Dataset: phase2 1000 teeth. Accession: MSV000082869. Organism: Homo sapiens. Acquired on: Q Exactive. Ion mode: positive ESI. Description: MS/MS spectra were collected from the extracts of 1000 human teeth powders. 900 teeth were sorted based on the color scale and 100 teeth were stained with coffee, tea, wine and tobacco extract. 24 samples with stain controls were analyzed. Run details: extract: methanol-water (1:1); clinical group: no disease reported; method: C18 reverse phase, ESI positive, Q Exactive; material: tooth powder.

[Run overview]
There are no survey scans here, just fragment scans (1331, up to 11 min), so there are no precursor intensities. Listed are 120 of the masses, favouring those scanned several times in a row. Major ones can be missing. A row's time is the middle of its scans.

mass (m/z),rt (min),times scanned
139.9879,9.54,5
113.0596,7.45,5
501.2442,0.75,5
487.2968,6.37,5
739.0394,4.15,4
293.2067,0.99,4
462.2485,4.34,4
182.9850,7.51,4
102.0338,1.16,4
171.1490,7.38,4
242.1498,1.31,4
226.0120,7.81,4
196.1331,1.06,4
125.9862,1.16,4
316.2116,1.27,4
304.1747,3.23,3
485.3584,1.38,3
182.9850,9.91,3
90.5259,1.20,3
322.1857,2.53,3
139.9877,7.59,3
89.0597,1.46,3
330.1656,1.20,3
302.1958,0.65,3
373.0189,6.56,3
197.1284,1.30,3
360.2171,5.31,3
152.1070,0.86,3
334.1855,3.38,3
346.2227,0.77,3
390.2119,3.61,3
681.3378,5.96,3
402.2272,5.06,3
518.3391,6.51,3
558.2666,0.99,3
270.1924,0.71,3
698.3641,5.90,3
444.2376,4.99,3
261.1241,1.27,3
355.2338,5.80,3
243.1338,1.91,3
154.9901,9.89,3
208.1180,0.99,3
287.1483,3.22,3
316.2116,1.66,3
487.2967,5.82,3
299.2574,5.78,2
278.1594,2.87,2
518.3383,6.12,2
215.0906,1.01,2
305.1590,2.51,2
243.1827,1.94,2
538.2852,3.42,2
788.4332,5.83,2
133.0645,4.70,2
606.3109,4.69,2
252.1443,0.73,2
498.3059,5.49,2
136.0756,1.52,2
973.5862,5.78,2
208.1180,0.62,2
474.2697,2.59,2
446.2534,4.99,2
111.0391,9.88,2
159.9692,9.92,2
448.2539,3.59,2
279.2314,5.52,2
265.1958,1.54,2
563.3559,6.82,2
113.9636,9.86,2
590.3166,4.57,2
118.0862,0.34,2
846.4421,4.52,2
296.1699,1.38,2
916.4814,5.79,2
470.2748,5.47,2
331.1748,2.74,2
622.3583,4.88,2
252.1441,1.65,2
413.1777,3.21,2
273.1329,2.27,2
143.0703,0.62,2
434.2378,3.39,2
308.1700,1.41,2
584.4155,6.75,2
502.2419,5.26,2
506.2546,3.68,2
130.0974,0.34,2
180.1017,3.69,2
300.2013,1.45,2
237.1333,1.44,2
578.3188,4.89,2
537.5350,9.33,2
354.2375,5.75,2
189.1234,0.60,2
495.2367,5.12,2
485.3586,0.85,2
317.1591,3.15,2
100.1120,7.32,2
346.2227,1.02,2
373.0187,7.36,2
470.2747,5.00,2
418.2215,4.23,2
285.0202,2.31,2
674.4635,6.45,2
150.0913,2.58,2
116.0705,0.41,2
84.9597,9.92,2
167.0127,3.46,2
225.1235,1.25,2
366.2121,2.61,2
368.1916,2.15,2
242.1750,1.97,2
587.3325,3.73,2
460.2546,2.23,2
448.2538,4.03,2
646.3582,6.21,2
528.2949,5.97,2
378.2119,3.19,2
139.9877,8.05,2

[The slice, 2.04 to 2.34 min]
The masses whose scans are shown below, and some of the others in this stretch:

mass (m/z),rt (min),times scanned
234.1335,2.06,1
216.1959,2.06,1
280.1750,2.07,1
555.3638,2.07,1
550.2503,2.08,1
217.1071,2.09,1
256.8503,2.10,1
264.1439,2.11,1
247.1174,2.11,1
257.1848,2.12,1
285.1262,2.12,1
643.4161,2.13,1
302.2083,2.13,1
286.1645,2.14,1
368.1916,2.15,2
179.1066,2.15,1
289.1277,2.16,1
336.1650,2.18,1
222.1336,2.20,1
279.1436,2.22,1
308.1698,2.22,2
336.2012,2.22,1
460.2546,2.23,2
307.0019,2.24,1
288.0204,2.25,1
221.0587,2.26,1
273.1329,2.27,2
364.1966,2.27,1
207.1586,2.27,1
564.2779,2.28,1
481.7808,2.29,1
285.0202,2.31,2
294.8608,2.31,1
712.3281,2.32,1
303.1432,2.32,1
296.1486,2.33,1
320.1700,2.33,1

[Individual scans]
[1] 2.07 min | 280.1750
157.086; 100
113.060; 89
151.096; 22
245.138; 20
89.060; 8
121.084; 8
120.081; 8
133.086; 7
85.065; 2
C12H26NO6+; most likely C12H22O6 as [M+NH4]+. No structure assigned. Confidence 0.99.
Fragment ions:
89.060 C4H9O2+
113.060 C6H9O2+
133.086 C6H13O3+
151.096 C6H15O4+
245.138 C12H21O5+
Ranked candidates for C12H22O6 [M+NH4]+:
CC(=O)CCCC(=O)OCCOCCOCCO (in silico) (0.19)
something else (0.81)

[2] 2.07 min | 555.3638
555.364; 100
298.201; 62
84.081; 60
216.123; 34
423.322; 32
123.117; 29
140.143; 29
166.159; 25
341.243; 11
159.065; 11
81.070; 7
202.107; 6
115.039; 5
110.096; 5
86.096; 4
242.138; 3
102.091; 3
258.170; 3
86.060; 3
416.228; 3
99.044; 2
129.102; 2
Tentative composition C29H51N2O8+. Confidence 0.55.
Fragment ions:
81.070 C6H9+
84.081 C5H10N+
86.060 C4H8NO+
86.096 C5H12N+
102.091 C5H12NO+
110.096 C7H12N+
115.039 C5H7O3+
123.117 C9H15+
140.143 C9H18N+
159.065 C7H11O4+
166.159 C11H20N+
202.107 C9H16NO4+
216.123 C10H18NO4+
242.138 C12H20NO4+
258.170 C13H24NO4+
298.201 C16H28NO4+
341.243 C18H33N2O4+
416.228 C20H34NO8+
423.322 C24H43N2O4+
555.364 precursor

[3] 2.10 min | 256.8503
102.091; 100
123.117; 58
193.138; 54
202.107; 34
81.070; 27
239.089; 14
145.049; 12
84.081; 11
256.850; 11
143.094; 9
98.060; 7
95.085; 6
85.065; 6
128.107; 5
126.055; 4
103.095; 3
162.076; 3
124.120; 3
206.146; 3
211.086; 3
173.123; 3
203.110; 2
No confident formula. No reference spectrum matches.

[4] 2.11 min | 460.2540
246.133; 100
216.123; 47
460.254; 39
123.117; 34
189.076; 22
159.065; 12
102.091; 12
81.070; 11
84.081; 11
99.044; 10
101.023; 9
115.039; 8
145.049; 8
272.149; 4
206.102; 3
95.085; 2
C22H38NO9+; most likely C22H37NO9 as [M+H]+. No structure assigned. Confidence 0.87.
Fragment ions:
81.070 C6H9+
84.081 C5H10N+
99.044 C5H7O2+
101.023 C4H5O3+
102.091 C5H12NO+
115.039 C5H7O3+
123.117 C9H15+
145.049 C6H9O4+
159.065 C7H11O4+
189.076 C8H13O5+
216.123 C10H18NO4+
246.133 C11H20NO5+
272.149 C13H22NO5+
460.254 precursor
Ranked candidates for C22H37NO9 [M+H]+:
COC(=O)CCC(=O)OC1CC(C)(C)N(CCOC(=O)CCC(=O)OCCO)C(C)(C)C1 (in silico) (0.20)
something else (0.80)

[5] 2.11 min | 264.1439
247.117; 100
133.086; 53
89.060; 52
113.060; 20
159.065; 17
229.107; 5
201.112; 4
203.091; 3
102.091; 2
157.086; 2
Ion formula C11H22NO6+; adduct and structure open. Confidence 0.97.
Fragment ions:
89.060 C4H9O2+
113.060 C6H9O2+
133.086 C6H13O3+
159.065 C7H11O4+
229.107 C11H17O5+
247.117 C11H19O6+

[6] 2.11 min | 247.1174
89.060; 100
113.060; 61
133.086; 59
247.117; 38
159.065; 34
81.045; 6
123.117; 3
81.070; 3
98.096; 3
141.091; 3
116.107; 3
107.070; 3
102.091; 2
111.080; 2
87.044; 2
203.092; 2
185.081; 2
Tentative composition C11H19O6+. Confidence 0.60.
Fragment ions:
89.060 C4H9O2+
113.060 C6H9O2+
133.086 C6H13O3+
159.065 C7H11O4+
247.117 precursor

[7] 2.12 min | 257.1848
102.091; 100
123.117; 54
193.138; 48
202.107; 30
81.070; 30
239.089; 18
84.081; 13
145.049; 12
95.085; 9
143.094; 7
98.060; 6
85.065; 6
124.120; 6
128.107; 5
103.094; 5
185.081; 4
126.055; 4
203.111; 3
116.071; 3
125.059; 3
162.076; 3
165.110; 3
Tentative composition C13H25N2O3+. A better scan would help confirm this. Confidence 0.67.
Fragment ions:
81.070 C6H9+
84.081 C5H10N+
85.065 C5H9O+
95.085 C7H11+
98.060 C5H8NO+
102.091 C5H12NO+
123.117 C9H15+
126.055 C6H8NO2+
128.107 C7H14NO+

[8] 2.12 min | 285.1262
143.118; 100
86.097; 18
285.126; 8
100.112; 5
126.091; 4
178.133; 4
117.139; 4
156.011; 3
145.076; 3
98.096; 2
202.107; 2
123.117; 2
C13H21N2O3S+; most likely C13H20N2O3S as [M+H]+. No structure assigned. Confidence 0.81.
Fragment ions:
86.097 C5H12N+
100.112 C6H14N+
126.091 C7H12NO+
143.118 C7H15N2O+
285.126 precursor
Ranked candidates for C13H20N2O3S [M+H]+:
N-butyl-N(2)-(2-thienylacetyl)-serinamide, CCCCNC(=O)C(CO)NC(=O)Cc1cccs1 (0.17)
Articaine, CCCNC(C)C(=O)Nc1c(C)csc1C(=O)OC (0.12)
something else (0.71)

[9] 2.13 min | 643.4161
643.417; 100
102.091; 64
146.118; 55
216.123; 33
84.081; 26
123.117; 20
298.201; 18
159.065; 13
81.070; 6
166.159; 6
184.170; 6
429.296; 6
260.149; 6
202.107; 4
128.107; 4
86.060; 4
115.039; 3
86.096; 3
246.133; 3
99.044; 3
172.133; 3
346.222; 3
Tentative composition C33H59N2O10+. Confidence 0.59.
Fragment ions:
81.070 C6H9+
84.081 C5H10N+
86.060 C4H8NO+
86.096 C5H12N+
99.044 C5H7O2+
102.091 C5H12NO+
115.039 C5H7O3+
123.117 C9H15+
128.107 C7H14NO+
146.118 C7H16NO2+
159.065 C7H11O4+
166.159 C11H20N+
172.133 C9H18NO2+
184.170 C11H22NO+
202.107 C9H16NO4+
216.123 C10H18NO4+
246.133 C11H20NO5+
260.149 C12H22NO5+
298.201 C16H28NO4+
346.222 C17H32NO6+
429.296 C22H41N2O6+
643.417 precursor

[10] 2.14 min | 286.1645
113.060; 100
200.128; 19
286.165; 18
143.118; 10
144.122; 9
Tentative composition C14H24NO5+. Confidence 0.86.
Fragment ions:
113.060 C6H9O2+
200.128 C10H18NO3+
286.165 precursor
Ranked candidates for C14H23NO5 [M+H]+:
C=C(C)C(=O)OCCN(CCO)CCOC(=O)C(=C)C (0.15)
something else (0.85)

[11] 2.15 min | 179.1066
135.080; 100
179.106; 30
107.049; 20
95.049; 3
Ion formula C11H15O2+; adduct and structure open. Confidence 0.99.
Fragment ions:
107.049 C7H7O+
135.080 C9H11O+
179.106 precursor

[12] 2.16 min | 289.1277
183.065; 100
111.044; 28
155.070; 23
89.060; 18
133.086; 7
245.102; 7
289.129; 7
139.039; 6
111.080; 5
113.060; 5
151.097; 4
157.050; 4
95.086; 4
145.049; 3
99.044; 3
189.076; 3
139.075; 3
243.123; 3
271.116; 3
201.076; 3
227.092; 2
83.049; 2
Ion formula C13H21O7+; adduct and structure open. Confidence 0.94.
Fragment ions:
89.060 C4H9O2+
111.044 C6H7O2+
111.080 C7H11O+
113.060 C6H9O2+
133.086 C6H13O3+
139.039 C7H7O3+
151.097 C6H15O4+
155.070 C8H11O3+
183.065 C9H11O4+
245.102 C11H17O6+
289.129 precursor

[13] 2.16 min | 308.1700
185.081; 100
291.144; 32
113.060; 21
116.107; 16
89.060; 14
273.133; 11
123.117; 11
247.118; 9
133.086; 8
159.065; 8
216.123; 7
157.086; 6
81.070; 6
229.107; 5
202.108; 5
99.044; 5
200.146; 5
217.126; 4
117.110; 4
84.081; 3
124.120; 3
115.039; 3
C13H26NO7+; most likely C13H22O7 as [M+NH4]+. No structure assigned. A better scan would help confirm this. Confidence 0.91.
Fragment ions:
81.070 C6H9+
89.060 C4H9O2+
99.044 C5H7O2+
113.060 C6H9O2+
123.117 C9H15+
133.086 C6H13O3+
157.086 C8H13O3+
159.065 C7H11O4+
202.108 C9H16NO4+
216.123 C10H18NO4+
229.107 C11H17O5+
247.118 C11H19O6+
273.133 C13H21O6+
291.144 C13H23O7+

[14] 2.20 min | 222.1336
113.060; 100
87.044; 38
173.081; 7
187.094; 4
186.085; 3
Ion formula C9H20NO5+; adduct and structure open. Confidence 0.93.
Fragment ions:
87.044 C4H7O2+
113.060 C6H9O2+
173.081 C8H13O4+
Ranked candidates for C9H16O5 [M+NH4]+:
dimethyl 2-hydroxy-2-propan-2-ylbutanedioate, COC(=O)CC(O)(C(=O)OC)C(C)C (0.06)
COC(=O)CCC(O)C(C)OC(C)=O (in silico) (0.04)
something else (0.90)

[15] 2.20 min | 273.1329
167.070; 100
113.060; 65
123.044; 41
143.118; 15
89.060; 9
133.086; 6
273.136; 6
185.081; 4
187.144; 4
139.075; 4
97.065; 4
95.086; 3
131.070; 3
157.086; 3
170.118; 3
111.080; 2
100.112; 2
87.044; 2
Tentative composition C13H21O6+. Confidence 0.84.
Fragment ions:
89.060 C4H9O2+
113.060 C6H9O2+
123.044 C7H7O2+
133.086 C6H13O3+
167.070 C9H11O3+
185.081 C9H13O4+
273.136 precursor

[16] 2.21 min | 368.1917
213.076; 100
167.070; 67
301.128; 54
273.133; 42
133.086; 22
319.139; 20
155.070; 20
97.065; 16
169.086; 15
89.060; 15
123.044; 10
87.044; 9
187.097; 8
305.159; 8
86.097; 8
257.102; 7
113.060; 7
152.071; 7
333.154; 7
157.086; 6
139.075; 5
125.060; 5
C15H30NO9+; most likely C15H26O9 as [M+NH4]+. No structure assigned. A better scan would help confirm this. Confidence 0.78.
Fragment ions:
87.044 C4H7O2+
89.060 C4H9O2+
97.065 C6H9O+
113.060 C6H9O2+
123.044 C7H7O2+
125.060 C7H9O2+
133.086 C6H13O3+
139.075 C8H11O2+
152.071 C8H10NO2+
155.070 C8H11O3+
157.086 C8H13O3+
167.070 C9H11O3+
169.086 C9H13O3+
187.097 C9H15O4+
257.102 C12H17O6+
273.133 C13H21O6+
301.128 C14H21O7+
305.159 C14H25O7+
319.139 C14H23O8+
333.154 C15H25O8+

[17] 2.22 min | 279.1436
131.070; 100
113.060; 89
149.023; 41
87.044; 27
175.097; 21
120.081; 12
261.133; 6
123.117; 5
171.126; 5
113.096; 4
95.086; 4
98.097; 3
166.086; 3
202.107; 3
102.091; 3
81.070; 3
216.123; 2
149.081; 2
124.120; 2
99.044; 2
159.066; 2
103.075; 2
Low-mass fragments fit 131.070 C6H11O3+, 120.081 C8H10N+, 113.060 C6H9O2+, 87.044 C4H7O2+. No confident formula. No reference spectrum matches.

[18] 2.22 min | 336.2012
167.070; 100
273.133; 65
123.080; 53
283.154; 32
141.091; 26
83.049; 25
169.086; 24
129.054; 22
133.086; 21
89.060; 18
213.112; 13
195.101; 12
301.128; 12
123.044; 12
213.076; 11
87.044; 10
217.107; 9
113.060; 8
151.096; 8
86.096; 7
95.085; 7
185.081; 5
Tentative composition C15H30NO7+. This spectrum alone may not be enough to confirm it. Confidence 0.59.
Fragment ions:
83.049 C5H7O+
87.044 C4H7O2+
89.060 C4H9O2+
95.085 C7H11+
113.060 C6H9O2+
123.044 C7H7O2+
123.080 C8H11O+
129.054 C6H9O3+
133.086 C6H13O3+
141.091 C8H13O2+
151.096 C6H15O4+
167.070 C9H11O3+
169.086 C9H13O3+
217.107 C10H17O5+
273.133 C13H21O6+
283.154 C15H23O5+

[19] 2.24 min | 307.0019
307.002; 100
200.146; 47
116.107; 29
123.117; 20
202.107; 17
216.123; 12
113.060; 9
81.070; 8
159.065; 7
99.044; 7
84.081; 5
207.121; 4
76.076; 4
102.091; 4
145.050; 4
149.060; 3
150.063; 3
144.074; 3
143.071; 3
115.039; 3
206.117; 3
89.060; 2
Ion formula C10H9ClN4NaO2S+; adduct and structure open. Another ion of the same compound would help confirm this.

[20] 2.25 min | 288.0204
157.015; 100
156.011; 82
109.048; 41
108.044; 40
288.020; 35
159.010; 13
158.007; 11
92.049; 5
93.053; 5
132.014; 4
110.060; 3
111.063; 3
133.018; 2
Likely Cc1onc(NS(=O)(=O)c2ccc(N)cc2)c1Cl (C10H10ClN3O3S, [M+H]+). Confidence 0.73.
Fragment ions:
92.049 C6H6N+ from *c1ccc(N)cc1
108.044 C6H6NO+
156.011 C6H6NO2S+ from *S(=O)(=O)c1ccc(N)cc1
159.010 C6H7O3S+
288.020 precursor
Ranked candidates for C10H10ClN3O3S [M+H]+:
Cc1onc(NS(=O)(=O)c2ccc(N)cc2)c1Cl (0.73)
something else (0.27)

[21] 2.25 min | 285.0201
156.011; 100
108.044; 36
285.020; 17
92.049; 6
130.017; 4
Putatively Sulfachloropyridazine (C10H9ClN4O2S, [M+H]+): Nc1ccc(S(=O)(=O)Nc2ccc(Cl)nn2)cc1 Stereochemistry is not determined.
Fragment ions:
92.049 C6H6N+ from *c1ccc(N)cc1
108.044 C6H6NO+
130.017 C4H5ClN3+ from *Nc1ccc(Cl)nn1
156.011 C6H6NO2S+ from *S(=O)(=O)c1ccc(N)cc1
285.020 precursor

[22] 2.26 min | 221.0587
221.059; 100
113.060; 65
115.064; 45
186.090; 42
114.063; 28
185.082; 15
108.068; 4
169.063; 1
Tentative composition C10H10ClN4+.

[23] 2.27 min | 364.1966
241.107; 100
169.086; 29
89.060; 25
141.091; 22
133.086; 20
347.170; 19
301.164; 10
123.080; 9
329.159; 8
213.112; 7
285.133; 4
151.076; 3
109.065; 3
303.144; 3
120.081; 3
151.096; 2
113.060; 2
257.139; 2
C16H30NO8+; most likely C16H26O8 as [M+NH4]+. No structure assigned. Confidence 0.78.
Fragment ions:
89.060 C4H9O2+
123.080 C8H11O+
133.086 C6H13O3+
141.091 C8H13O2+
169.086 C9H13O3+
213.112 C11H17O4+
285.133 C14H21O6+
301.164 C15H25O6+
329.159 C16H25O7+
347.170 C16H27O8+

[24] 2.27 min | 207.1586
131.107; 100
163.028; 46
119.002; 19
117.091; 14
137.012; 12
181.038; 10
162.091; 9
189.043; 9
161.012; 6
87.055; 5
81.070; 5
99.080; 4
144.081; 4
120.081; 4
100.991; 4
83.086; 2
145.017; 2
C10H23O4+; most likely C10H22O4 as [M+H]+. No structure assigned. A better scan would help confirm this. Confidence 0.75.
Fragment ions:
81.070 C6H9+
99.080 C6H11O+
117.091 C6H13O2+
131.107 C7H15O2+

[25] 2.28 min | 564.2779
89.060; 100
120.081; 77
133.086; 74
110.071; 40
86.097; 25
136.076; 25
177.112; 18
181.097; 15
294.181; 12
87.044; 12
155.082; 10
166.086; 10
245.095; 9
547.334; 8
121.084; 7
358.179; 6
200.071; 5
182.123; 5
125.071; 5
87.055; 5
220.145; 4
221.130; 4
Low-mass fragments fit 155.082 C7H11N2O2+, 136.076 C8H10NO+, 133.086 C6H13O3+, 120.081 C8H10N+, 110.071 C5H8N3+, 89.060 C4H9O2+, 87.044 C4H7O2+, 86.097 C5H12N+. Often a marker: 136.076 (tyrosine immonium), 133.086 (polyethylene glycol unit), 120.081 (phenylalanine immonium); isomers are possible. Candidate ion formulas, none certain: C24H42N3O12+ 0.12. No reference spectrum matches.

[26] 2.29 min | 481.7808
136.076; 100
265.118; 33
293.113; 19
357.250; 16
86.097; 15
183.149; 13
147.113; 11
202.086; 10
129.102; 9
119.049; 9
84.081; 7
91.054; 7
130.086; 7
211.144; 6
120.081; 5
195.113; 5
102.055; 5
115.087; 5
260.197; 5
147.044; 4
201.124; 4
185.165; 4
Low-mass fragments fit 147.113 C6H15N2O2+, 136.076 C8H10NO+, 130.086 C6H12NO2+, 129.102 C6H13N2O+, 120.081 C8H10N+, 91.054 C7H7+, 86.097 C5H12N+, 84.081 C5H10N+. Often a marker: 136.076 (tyrosine immonium); isomers are possible. No confident formula. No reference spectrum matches.

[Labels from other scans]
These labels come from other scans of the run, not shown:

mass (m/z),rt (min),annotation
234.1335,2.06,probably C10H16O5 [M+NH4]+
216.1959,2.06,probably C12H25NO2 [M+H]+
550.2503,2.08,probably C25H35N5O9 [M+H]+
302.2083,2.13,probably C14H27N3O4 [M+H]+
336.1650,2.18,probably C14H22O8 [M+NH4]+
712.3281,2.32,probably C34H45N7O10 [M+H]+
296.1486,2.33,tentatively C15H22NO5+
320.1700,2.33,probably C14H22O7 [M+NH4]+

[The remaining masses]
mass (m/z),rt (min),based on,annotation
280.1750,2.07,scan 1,probably C12H22O6 [M+NH4]+
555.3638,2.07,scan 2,tentatively C29H51N2O8+
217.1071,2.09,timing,probably [M+H]+ of the molecule that gives 234.1335 (C10H16O5)
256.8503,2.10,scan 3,unassigned
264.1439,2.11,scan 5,C11H22NO6+
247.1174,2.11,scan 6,tentatively C11H19O6+
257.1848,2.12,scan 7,tentatively C13H25N2O3+
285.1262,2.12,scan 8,probably C13H20N2O3S [M+H]+
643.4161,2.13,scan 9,tentatively C33H59N2O10+
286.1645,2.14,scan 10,tentatively C14H24NO5+
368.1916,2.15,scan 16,probably C15H26O9 [M+NH4]+
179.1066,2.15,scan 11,C11H15O2+
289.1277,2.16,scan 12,C13H21O7+
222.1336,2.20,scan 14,C9H20NO5+
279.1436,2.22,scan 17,unassigned
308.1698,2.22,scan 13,probably C13H22O7 [M+NH4]+
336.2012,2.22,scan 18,tentatively C15H30NO7+
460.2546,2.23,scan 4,probably C22H37NO9 [M+H]+
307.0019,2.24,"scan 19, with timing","probably [M+Na]+ of the molecule that gives 285.0202 (putatively Sulfachloropyridazine), often an added standard"
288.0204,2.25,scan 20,"likely Cc1onc(NS(=O)(=O)c2ccc(N)cc2)c1Cl, C10H10ClN3O3S [M+H]+, often an added standard"
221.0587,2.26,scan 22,tentatively C10H10ClN4+
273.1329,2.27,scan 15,tentatively C13H21O6+
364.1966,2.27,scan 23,probably C16H26O8 [M+NH4]+
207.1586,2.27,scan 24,probably C10H22O4 [M+H]+
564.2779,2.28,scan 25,unassigned
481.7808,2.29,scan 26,unassigned
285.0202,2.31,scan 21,"putatively Sulfachloropyridazine, C10H9ClN4O2S [M+H]+, often an added standard"
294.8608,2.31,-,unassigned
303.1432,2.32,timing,probably [M+H]+ of the molecule that gives 320.1700 (C14H22O7)

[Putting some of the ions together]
- At 2.06 min, 2 masses probably come from one molecule, C10H16O5: 234.1335 [M+NH4]+ and 217.1071 [M+H]+.
- At 2.31 min, 2 masses probably come from one molecule, putatively Sulfachloropyridazine (C10H9ClN4O2S), often an added standard: 285.0202 [M+H]+ and 307.0019 [M+Na]+.
- At 2.33 min, 2 masses probably come from one molecule, C14H22O7: 320.1700 [M+NH4]+ and 303.1432 [M+H]+.